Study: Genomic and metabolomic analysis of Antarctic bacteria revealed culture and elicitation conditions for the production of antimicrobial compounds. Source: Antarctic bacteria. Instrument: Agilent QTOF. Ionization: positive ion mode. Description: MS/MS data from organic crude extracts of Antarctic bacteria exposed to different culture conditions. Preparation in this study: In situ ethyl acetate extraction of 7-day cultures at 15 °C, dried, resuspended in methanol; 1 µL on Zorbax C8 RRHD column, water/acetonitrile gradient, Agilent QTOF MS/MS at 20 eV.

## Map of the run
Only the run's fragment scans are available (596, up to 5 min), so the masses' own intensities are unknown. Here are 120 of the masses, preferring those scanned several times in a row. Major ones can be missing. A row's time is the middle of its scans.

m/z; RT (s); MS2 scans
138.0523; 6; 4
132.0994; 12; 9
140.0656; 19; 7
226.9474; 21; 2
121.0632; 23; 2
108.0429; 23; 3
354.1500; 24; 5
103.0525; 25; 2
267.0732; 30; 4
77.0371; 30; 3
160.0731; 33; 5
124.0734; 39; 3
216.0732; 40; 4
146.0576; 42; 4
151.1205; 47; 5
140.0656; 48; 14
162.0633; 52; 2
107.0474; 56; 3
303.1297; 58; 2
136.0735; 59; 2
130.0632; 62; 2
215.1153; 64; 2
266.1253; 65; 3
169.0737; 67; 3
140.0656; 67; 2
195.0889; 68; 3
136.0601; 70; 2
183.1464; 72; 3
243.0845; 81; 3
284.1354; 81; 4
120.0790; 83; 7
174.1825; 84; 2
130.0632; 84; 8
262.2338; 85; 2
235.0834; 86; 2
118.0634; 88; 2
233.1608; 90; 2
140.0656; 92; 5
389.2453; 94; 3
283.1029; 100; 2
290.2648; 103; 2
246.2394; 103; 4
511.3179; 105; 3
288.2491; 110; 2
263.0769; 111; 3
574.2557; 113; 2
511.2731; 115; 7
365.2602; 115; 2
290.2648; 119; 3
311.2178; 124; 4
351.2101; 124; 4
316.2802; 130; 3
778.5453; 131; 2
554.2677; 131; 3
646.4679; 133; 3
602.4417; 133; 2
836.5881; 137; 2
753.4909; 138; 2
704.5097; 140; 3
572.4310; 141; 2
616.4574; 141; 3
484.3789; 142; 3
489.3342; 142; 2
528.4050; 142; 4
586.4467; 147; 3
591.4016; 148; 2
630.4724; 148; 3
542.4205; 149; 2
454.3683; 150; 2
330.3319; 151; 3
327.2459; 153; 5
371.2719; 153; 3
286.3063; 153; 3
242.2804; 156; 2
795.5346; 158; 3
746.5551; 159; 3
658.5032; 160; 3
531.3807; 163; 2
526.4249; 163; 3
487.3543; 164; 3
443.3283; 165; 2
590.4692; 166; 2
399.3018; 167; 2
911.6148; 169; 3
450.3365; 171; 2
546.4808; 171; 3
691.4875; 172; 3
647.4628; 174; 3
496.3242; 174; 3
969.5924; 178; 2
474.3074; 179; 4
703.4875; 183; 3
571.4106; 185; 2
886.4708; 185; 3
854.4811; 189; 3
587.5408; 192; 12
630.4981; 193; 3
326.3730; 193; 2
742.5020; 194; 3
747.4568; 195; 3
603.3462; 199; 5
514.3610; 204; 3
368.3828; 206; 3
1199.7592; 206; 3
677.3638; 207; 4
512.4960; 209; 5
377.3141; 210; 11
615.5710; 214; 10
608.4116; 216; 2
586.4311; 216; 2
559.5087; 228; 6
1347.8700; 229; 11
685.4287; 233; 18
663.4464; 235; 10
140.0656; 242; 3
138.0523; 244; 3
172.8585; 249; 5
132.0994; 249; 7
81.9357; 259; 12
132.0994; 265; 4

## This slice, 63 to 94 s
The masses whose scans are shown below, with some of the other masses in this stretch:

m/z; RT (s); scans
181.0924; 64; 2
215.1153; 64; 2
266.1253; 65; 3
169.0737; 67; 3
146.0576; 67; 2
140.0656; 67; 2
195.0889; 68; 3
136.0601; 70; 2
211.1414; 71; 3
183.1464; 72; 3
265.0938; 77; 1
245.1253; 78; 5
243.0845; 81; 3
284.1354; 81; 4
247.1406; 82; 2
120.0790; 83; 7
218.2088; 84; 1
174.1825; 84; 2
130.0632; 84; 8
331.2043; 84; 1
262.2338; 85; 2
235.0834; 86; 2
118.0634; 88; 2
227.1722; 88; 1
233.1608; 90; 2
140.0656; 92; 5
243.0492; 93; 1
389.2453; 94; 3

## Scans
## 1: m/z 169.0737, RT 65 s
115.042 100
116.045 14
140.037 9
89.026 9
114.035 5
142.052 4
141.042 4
Likely formula C11H8N2 ([M+H]+, ion C11H9N2+). This scan alone may not settle the call.
Candidates for C11H8N2 [M+H]+, with the chance of each:
  Norharman, c1ccc2c(c1)[nH]c1cnccc12, p=31%
  Carboline, c1ccc2c(c1)[nH]c1ncccc12, p=12%
  5-Carboline, c1ccc2c(c1)[nH]c1ccncc12, p=4%
  not listed, p=53%

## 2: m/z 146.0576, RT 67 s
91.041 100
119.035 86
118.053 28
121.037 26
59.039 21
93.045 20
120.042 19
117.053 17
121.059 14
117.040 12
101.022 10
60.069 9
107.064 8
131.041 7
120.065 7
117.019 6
Likely formula C7H9NO ([M+Na]+, ion C7H9NNaO+). This scan alone may not settle the call.
Candidates for C7H9NO [M+Na]+, with the chance of each:
  2-Acetyl-1-methylpyrrole, CC(=O)c1cccn1C, p=7%
  o-Anisidine, COc1ccccc1N, p=4%
  4-Ethyl-1H-pyrrole-2-carbaldehyde, CCc1c[nH]c(C=O)c1, p=3%
  not listed, p=86%
Peaks:
  120.042 C5H7NNaO+

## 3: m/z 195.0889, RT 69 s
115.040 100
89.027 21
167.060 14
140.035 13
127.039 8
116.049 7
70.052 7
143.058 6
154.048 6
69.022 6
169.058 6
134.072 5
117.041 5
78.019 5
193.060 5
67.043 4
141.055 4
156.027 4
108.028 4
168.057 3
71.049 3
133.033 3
Ion formula probably C13H11N2+. This scan alone may not settle the call.
Peaks:
  116.049 C8H6N+
  167.060 C11H7N2+

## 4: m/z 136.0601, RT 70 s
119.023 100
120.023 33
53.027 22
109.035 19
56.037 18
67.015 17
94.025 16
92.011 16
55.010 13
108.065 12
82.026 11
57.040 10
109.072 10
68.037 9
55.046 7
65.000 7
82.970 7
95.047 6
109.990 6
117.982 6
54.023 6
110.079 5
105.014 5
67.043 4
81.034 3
Ion formula probably C5H6N5+. This scan alone may not settle the call.

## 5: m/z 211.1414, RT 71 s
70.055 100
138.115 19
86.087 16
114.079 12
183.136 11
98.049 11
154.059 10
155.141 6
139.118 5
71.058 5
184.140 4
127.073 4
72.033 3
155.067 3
Ion formula probably C11H19N2O2+. This scan alone may not settle the call. Some main peaks are unassigned, so the spectrum may be mixed.

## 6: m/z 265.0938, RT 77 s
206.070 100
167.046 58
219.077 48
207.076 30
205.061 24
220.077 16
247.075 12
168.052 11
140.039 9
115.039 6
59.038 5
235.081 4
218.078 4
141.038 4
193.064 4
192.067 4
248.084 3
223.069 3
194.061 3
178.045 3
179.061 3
Ion formula probably C16H13N2O2+. This scan alone may not settle the call. Some main peaks are unassigned, so the spectrum may be mixed.

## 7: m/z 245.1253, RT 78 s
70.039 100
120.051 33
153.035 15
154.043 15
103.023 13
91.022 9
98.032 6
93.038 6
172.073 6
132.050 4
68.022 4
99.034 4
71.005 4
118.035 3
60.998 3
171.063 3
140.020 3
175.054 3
Ion formula probably C14H17N2O2+. This scan alone may not settle the call. Some main peaks are unassigned, so the spectrum may be mixed.

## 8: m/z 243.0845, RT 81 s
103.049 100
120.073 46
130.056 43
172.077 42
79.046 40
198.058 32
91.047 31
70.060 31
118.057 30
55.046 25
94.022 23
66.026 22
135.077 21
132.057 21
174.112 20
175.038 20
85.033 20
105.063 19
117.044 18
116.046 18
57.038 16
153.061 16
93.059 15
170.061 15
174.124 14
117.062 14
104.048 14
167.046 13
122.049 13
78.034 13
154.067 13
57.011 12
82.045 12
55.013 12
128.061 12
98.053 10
The ion is C12H11N4O2+. This scan alone may not settle the call. Some main peaks are unassigned, so the spectrum may be mixed.

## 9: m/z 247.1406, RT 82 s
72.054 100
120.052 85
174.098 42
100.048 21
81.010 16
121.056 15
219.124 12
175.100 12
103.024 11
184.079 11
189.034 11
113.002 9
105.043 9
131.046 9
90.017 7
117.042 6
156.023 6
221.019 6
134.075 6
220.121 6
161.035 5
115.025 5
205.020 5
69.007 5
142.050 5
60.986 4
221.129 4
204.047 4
Ion formula probably C14H19N2O2+. This scan alone may not settle the call. Some main peaks are unassigned, so the spectrum may be mixed.

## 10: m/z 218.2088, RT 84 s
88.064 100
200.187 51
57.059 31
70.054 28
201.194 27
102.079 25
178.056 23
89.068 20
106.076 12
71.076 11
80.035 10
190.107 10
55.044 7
The ion is C12H28NO2+. This scan alone may not settle the call.

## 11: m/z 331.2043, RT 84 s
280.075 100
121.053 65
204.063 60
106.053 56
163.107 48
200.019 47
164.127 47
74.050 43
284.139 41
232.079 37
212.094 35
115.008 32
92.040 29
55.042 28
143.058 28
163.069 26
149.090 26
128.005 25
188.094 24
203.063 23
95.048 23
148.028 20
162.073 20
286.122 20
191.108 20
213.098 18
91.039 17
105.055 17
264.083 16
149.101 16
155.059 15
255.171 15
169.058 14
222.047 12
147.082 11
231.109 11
Low-mass fragments fit 164.127 C7H18NO3+, 149.090 C5H13N2O3+.

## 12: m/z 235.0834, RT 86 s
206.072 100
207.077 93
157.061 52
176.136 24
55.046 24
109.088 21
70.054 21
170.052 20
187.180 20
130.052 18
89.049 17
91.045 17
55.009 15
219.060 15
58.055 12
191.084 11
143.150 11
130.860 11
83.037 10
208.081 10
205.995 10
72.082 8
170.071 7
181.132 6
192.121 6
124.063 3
Ion formula probably C15H11N2O+. This scan alone may not settle the call.

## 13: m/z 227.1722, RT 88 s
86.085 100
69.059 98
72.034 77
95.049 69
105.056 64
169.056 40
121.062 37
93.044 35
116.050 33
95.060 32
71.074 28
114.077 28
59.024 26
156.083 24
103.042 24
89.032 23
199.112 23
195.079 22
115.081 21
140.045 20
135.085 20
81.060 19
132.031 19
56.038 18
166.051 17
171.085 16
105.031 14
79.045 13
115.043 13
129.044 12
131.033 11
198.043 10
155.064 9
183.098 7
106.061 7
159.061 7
Ion formula probably C12H23N2O2+. This scan alone may not settle the call.

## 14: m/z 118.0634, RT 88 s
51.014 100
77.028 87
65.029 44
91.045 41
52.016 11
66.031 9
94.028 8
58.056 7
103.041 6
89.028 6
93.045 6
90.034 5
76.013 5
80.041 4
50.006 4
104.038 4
Ion formula probably C8H8N+. Another ion of the same compound would help confirm this. Some main peaks are unassigned, so the spectrum may be mixed.

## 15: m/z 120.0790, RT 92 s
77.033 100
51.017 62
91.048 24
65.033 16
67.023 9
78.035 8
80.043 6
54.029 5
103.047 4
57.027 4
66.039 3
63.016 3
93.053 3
The ion is C8H10N+. Some main peaks are unassigned, so the spectrum may be mixed.

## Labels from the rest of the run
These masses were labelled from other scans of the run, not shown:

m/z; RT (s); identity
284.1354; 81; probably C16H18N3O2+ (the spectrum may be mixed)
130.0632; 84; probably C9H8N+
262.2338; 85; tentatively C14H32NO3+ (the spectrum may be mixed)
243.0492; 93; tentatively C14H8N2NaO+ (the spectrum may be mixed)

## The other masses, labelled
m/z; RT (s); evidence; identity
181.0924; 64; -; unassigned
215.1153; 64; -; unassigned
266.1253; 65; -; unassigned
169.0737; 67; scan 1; probably C11H8N2 [M+H]+
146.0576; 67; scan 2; probably C7H9NO [M+Na]+
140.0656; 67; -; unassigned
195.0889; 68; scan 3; tentatively C13H11N2+
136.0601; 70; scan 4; tentatively C5H6N5+
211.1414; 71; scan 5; tentatively C11H19N2O2+ (the spectrum may be mixed)
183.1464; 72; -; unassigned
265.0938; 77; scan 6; tentatively C16H13N2O2+ (the spectrum may be mixed)
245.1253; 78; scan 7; tentatively C14H17N2O2+ (the spectrum may be mixed)
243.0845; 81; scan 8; probably C12H11N4O2+ (the spectrum may be mixed)
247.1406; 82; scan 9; tentatively C14H19N2O2+ (the spectrum may be mixed)
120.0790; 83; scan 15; probably C8H10N+ (the spectrum may be mixed)
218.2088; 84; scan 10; probably C12H28NO2+
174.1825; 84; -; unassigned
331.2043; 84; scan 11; unassigned
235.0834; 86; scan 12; tentatively C15H11N2O+
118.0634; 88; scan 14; tentatively C8H8N+ (the spectrum may be mixed)
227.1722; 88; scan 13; tentatively C12H23N2O2+
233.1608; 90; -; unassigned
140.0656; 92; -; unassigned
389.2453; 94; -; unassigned